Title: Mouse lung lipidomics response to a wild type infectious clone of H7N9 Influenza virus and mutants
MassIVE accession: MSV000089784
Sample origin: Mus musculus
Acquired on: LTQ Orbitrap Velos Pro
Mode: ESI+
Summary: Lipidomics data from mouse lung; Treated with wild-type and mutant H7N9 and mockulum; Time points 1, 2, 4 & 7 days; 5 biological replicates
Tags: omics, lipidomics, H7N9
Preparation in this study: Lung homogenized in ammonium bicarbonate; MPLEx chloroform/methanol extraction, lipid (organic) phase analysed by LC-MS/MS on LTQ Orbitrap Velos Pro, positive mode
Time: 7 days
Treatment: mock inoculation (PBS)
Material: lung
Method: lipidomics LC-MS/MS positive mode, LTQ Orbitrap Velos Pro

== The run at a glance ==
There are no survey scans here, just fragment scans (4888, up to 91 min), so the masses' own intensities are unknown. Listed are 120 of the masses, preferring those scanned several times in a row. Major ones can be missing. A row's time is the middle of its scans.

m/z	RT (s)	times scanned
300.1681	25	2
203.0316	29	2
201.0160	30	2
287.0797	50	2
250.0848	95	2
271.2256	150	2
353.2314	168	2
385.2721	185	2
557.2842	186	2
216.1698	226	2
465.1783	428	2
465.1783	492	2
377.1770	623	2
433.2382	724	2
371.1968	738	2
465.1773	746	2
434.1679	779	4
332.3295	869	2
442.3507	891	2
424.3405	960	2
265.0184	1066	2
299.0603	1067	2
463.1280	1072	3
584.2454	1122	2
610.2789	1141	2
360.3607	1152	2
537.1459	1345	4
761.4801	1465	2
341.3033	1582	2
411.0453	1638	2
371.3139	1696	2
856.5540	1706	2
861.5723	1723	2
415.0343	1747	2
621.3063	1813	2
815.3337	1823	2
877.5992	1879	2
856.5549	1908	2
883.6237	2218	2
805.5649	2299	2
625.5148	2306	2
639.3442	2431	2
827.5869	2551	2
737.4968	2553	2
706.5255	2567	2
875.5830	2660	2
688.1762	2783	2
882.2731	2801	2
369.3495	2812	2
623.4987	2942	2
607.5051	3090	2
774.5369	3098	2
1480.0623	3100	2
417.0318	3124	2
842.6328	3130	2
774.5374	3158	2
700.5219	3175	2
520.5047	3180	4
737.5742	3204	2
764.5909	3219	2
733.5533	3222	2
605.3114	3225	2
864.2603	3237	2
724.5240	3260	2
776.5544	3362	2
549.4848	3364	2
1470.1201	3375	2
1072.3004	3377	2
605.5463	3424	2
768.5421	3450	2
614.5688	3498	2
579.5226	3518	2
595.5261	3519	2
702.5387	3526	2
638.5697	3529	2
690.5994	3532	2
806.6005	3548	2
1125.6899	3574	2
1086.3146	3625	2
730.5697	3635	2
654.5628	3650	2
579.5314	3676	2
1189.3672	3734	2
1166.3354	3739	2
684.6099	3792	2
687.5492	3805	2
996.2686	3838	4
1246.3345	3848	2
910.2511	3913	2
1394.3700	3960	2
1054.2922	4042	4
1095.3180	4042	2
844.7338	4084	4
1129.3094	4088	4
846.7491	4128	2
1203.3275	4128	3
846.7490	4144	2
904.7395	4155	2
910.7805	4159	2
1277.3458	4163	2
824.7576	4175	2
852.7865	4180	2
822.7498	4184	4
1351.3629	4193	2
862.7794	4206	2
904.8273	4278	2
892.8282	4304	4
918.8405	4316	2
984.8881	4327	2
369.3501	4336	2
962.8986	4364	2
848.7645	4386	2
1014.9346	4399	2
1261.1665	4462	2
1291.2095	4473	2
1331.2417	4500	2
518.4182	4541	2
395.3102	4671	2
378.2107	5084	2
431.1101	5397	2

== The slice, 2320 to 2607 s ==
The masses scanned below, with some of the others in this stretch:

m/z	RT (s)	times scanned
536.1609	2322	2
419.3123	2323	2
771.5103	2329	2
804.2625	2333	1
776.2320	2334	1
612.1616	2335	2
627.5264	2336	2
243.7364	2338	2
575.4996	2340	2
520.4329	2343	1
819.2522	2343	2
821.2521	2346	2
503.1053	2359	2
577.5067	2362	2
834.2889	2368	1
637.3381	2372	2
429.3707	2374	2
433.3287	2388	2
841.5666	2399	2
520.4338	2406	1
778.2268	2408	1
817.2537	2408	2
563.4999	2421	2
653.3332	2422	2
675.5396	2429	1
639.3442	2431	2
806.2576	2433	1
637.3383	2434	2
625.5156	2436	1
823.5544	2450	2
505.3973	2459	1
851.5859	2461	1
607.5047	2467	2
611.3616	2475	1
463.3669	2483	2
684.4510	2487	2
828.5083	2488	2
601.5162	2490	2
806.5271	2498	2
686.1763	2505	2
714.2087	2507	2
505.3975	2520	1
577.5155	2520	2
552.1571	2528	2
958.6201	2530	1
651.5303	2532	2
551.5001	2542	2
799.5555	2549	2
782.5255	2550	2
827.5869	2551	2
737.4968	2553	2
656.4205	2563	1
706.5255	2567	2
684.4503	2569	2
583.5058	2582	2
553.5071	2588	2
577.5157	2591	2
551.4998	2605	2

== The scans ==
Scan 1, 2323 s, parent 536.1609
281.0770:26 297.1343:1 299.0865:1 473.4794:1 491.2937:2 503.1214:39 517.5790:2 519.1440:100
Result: Reads as siloxane background ion. A better scan would help confirm this. (p = 0.93)

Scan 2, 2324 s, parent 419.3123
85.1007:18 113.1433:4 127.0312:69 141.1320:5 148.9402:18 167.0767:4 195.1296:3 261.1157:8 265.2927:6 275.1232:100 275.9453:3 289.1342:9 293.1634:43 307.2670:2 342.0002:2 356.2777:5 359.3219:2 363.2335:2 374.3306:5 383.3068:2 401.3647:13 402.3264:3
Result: Tentative composition C26H43O4+. A better scan would help confirm this. Much of the strong signal is not assigned to this ion.

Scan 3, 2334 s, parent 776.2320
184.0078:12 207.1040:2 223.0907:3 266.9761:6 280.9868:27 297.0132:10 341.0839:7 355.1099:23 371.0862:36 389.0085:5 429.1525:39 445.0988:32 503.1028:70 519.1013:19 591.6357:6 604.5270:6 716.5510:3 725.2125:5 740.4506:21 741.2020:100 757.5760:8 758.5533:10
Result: Reads as siloxane background ion. A better scan would help confirm this. (p = 0.82)

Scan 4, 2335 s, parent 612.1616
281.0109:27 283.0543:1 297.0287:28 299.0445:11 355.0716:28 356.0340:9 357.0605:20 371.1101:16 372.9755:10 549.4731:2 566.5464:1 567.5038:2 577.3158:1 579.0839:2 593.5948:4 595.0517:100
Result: Reads as siloxane background ion. A better scan would help confirm this. (p = 0.93)

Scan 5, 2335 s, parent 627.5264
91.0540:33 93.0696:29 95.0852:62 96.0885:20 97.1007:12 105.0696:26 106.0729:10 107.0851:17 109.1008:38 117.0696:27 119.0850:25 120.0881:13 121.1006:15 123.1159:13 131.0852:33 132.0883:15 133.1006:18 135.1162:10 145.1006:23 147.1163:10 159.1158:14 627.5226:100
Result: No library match. Tentative formulas, best first: C36H71N2O6+, score 0.67. Assuming C36H71N2O6+: peaks explained: 159.1158 C12H15+, 147.1163 C11H15+, 145.1006 C11H13+, 135.1162 C10H15+, 133.1006 C10H13+, 131.0852 C10H11+, 123.1159 C9H15+, 121.1006 C9H13+, 119.0850 C9H11+, 117.0696 C9H9+, 109.1008 C8H13+, 107.0851 C8H11+, 105.0696 C8H9+, 97.1007 C7H13+, 95.0852 C7H11+, 93.0696 C7H9+, 91.0540 C7H7+.

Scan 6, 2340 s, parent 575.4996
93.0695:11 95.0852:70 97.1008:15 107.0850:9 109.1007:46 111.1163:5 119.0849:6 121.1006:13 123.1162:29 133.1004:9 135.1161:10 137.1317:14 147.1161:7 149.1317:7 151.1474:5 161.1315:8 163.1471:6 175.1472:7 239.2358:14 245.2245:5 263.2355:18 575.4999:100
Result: Ion formula C37H67O4+; adduct and structure open. (p = 0.99).
Annotated peaks:
- 575.4999 C37H67O4+ (precursor)
- 263.2355 C18H31O+
- 245.2245 C18H29+
- 239.2358 C16H31O+
- 175.1472 C13H19+
- 163.1471 C12H19+
- 161.1315 C12H17+
- 151.1474 C11H19+
- 149.1317 C11H17+
- 147.1161 C11H15+
- 137.1317 C10H17+
- 135.1161 C10H15+
- 133.1004 C10H13+
- 123.1162 C9H15+
- 121.1006 C9H13+
- 119.0849 C9H11+
- 111.1163 C8H15+
- 109.1007 C8H13+
- 107.0850 C8H11+
- 97.1008 C7H13+
- 95.0852 C7H11+
- 93.0695 C7H9+

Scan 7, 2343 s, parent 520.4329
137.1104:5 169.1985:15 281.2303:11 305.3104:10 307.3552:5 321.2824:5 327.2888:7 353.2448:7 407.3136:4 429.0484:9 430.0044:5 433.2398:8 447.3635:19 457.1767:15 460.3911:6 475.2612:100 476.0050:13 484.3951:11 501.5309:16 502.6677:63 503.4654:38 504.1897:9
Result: Tentative composition C32H58NO4+. A better scan would help confirm this. Much of the strong signal is not assigned to this ion.

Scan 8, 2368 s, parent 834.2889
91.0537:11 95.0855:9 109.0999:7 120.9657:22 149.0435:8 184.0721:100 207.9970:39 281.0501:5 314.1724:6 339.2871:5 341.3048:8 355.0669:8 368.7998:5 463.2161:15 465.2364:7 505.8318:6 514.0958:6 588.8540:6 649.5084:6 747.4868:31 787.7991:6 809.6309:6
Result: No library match. No confident formula. By mass alone: 95.0855 C7H11+, 91.0537 C7H7+.

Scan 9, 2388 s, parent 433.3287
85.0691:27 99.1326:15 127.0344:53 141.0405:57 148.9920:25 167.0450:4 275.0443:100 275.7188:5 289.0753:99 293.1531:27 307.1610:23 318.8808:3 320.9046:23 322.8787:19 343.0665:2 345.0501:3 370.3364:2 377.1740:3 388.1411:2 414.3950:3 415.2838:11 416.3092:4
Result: Tentative composition C27H45O4+. This spectrum alone may not be enough to confirm it. Much of the strong signal is not assigned to this ion.

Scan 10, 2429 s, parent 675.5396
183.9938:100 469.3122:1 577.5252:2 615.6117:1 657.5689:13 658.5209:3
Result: Tentative composition C37H76N2O6P+.

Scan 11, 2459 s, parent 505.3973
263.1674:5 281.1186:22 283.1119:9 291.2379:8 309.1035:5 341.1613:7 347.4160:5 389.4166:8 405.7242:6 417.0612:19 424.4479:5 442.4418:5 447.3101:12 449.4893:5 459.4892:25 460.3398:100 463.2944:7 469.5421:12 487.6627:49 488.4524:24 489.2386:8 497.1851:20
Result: Tentative composition C30H53N2O4+. Much of the strong signal is not assigned to this ion.

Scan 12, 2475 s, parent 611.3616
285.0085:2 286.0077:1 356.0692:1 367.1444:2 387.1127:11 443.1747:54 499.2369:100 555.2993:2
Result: Tentative composition C40H52O3P+. (p = 0.66). Likely class: Benzene and substituted derivatives.
Annotated peaks:
- 499.2369 C32H36O3P+
- 443.1747 C28H28O3P+
- 387.1127 C24H20O3P+
Chance of each structure for C40H51O3P [M+H]+:
- CC(C)(C)c1ccc(OP(Oc2ccc(-c3ccccc3)cc2)Oc2ccc(C(C)(C)C)cc2C(C)(C)C)c(C(C)(C)C)c1 (in silico) 10%
- not listed 90%

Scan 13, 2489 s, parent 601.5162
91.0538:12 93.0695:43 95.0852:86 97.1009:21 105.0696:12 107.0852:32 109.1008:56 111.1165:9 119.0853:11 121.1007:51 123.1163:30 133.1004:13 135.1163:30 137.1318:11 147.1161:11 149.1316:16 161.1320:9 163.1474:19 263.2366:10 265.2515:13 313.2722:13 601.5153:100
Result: C39H69O4+; most likely C39H70O5 as [M+H-H2O]+. No structure assigned. (p = 0.96).
Annotated peaks:
- 601.5153 C39H69O4+ (precursor)
- 313.2722 C19H37O3+
- 265.2515 C18H33O+
- 263.2366 C18H31O+
- 163.1474 C12H19+
- 161.1320 C12H17+
- 149.1316 C11H17+
- 147.1161 C11H15+
- 137.1318 C10H17+
- 135.1163 C10H15+
- 133.1004 C10H13+
- 123.1163 C9H15+
- 121.1007 C9H13+
- 119.0853 C9H11+
- 111.1165 C8H15+
- 109.1008 C8H13+
- 107.0852 C8H11+
- 105.0696 C8H9+
- 97.1009 C7H13+
- 95.0852 C7H11+
- 93.0695 C7H9+
- 91.0538 C7H7+

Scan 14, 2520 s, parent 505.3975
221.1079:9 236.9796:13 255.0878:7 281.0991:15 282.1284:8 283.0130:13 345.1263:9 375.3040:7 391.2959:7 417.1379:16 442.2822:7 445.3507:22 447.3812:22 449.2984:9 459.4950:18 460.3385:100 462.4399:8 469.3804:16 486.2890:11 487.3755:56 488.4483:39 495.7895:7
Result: Tentative composition C30H53N2O4+.

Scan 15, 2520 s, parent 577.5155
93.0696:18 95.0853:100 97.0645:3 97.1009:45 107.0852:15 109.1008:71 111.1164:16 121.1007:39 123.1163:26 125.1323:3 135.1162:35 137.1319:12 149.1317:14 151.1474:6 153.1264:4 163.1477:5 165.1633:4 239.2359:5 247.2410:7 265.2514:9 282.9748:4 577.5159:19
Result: Ion formula C37H69O4+; adduct and structure open. (p = 1.00).
Annotated peaks:
- 577.5159 C37H69O4+ (precursor)
- 265.2514 C18H33O+
- 247.2410 C18H31+
- 239.2359 C16H31O+
- 165.1633 C12H21+
- 163.1477 C12H19+
- 151.1474 C11H19+
- 149.1317 C11H17+
- 137.1319 C10H17+
- 135.1162 C10H15+
- 123.1163 C9H15+
- 121.1007 C9H13+
- 111.1164 C8H15+
- 109.1008 C8H13+
- 107.0852 C8H11+
- 97.1009 C7H13+
- 95.0853 C7H11+
- 93.0696 C7H9+

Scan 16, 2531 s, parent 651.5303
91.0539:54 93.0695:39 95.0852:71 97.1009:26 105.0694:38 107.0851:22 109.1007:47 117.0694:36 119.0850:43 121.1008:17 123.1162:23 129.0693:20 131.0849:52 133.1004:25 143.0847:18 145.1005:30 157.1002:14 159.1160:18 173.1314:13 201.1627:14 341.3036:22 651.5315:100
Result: C43H71O4+; most likely C43H72O5 as [M+H-H2O]+. No structure assigned. (p = 0.95).
Annotated peaks:
- 651.5315 C43H71O4+ (precursor)
- 341.3036 C21H41O3+
- 201.1627 C15H21+
- 173.1314 C13H17+
- 159.1160 C12H15+
- 157.1002 C12H13+
- 145.1005 C11H13+
- 143.0847 C11H11+
- 133.1004 C10H13+
- 131.0849 C10H11+
- 129.0693 C10H9+
- 123.1162 C9H15+
- 121.1008 C9H13+
- 119.0850 C9H11+
- 117.0694 C9H9+
- 109.1007 C8H13+
- 107.0851 C8H11+
- 105.0694 C8H9+
- 97.1009 C7H13+
- 95.0852 C7H11+
- 93.0695 C7H9+
- 91.0539 C7H7+

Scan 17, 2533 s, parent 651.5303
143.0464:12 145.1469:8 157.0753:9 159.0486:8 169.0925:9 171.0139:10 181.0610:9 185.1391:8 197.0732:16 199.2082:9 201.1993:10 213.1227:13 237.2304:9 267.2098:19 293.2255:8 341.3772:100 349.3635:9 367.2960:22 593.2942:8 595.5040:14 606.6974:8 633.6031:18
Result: C43H71O4+; most likely C43H72O5 as [M+H-H2O]+. No structure assigned. (p = 0.88). Likely class: Glycerolipids. A better scan would help confirm this.
Annotated peaks:
- 595.5040 C40H67O3+ (loss of C3H4O)
- 341.3772 C23H49O+
- 293.2255 C22H29+
- 267.2098 C20H27+

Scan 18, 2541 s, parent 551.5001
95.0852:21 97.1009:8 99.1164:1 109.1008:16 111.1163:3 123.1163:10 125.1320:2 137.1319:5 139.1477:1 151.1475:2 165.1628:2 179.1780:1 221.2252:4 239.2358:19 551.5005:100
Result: Ion formula C35H67O4+; adduct and structure open. (p = 1.00).
Annotated peaks:
- 551.5005 C35H67O4+ (precursor)
- 239.2358 C16H31O+
- 221.2252 C16H29+
- 165.1628 C12H21+
- 151.1475 C11H19+
- 137.1319 C10H17+
- 125.1320 C9H17+
- 123.1163 C9H15+
- 111.1163 C8H15+
- 109.1008 C8H13+
- 97.1009 C7H13+
- 95.0852 C7H11+

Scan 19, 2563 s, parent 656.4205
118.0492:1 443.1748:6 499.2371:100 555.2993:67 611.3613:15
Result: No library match. Tentative formulas, best first: C31H62NO13+, score 0.19.

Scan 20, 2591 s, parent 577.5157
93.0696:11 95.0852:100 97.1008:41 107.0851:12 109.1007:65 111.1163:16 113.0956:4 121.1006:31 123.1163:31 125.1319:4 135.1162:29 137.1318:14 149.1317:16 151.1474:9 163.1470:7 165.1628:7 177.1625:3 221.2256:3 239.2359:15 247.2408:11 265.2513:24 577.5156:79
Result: Ion formula C37H69O4+; adduct and structure open. (p = 1.00).
Annotated peaks:
- 577.5156 C37H69O4+ (precursor)
- 265.2513 C18H33O+
- 247.2408 C18H31+
- 239.2359 C16H31O+
- 165.1628 C12H21+
- 163.1470 C12H19+
- 151.1474 C11H19+
- 149.1317 C11H17+
- 137.1318 C10H17+
- 135.1162 C10H15+
- 125.1319 C9H17+
- 123.1163 C9H15+
- 121.1006 C9H13+
- 111.1163 C8H15+
- 109.1007 C8H13+
- 107.0851 C8H11+
- 97.1008 C7H13+
- 95.0852 C7H11+
- 93.0696 C7H9+

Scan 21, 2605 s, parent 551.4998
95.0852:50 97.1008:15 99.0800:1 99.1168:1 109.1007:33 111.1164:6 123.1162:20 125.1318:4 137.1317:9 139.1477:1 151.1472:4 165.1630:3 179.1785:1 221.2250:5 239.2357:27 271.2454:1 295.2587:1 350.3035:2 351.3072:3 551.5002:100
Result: Ion formula C35H67O4+; adduct and structure open. (p = 1.00).
Annotated peaks:
- 551.5002 C35H67O4+ (precursor)
- 239.2357 C16H31O+
- 221.2250 C16H29+
- 165.1630 C12H21+
- 151.1472 C11H19+
- 137.1317 C10H17+
- 125.1318 C9H17+
- 123.1162 C9H15+
- 111.1164 C8H15+
- 109.1007 C8H13+
- 97.1008 C7H13+
- 95.0852 C7H11+

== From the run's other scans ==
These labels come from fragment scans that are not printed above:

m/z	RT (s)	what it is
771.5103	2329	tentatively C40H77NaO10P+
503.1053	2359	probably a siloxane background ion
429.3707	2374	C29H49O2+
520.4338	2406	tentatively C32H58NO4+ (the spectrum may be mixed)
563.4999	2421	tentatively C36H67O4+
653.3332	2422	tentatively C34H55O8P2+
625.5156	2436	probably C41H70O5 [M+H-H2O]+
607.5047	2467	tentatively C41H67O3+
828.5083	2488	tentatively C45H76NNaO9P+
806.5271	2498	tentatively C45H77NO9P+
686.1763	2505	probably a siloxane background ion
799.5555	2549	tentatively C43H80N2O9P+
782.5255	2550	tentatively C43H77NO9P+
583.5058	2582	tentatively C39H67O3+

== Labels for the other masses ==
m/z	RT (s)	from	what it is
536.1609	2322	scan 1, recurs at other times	probably a siloxane background ion (perhaps background, or a peak's tail)
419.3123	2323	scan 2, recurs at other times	tentatively C26H43O4+ (the spectrum may be mixed) (perhaps background, or a peak's tail)
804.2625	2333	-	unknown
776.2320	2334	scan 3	probably a siloxane background ion
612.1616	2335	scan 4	probably a siloxane background ion
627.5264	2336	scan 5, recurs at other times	unknown (perhaps background, or a peak's tail)
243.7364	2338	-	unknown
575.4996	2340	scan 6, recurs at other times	C37H67O4+ (perhaps background, or a peak's tail)
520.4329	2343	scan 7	tentatively C32H58NO4+ (the spectrum may be mixed)
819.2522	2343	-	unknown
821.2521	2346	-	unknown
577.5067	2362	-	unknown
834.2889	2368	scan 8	unknown
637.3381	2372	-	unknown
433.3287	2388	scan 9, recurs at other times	tentatively C27H45O4+ (the spectrum may be mixed) (perhaps background, or a peak's tail)
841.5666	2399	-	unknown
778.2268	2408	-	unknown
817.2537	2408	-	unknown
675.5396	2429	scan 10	tentatively C37H76N2O6P+
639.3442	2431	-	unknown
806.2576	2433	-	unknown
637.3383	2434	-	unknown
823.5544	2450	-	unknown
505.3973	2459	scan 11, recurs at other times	tentatively C30H53N2O4+ (the spectrum may be mixed) (perhaps background, or a peak's tail)
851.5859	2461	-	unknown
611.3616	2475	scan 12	tentatively C40H52O3P+
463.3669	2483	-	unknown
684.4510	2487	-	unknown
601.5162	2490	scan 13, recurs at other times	probably C39H70O5 [M+H-H2O]+ (perhaps background, or a peak's tail)
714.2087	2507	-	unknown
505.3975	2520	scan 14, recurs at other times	tentatively C30H53N2O4+ (perhaps background, or a peak's tail)
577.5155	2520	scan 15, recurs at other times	C37H69O4+ (perhaps background, or a peak's tail)
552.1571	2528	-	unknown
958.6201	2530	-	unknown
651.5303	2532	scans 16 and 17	probably C43H72O5 [M+H-H2O]+
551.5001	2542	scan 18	C35H67O4+
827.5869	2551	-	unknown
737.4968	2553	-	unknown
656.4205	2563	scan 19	unknown
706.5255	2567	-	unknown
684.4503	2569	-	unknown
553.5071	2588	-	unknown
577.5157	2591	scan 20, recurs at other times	C37H69O4+ (perhaps background, or a peak's tail)
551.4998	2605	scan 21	C35H67O4+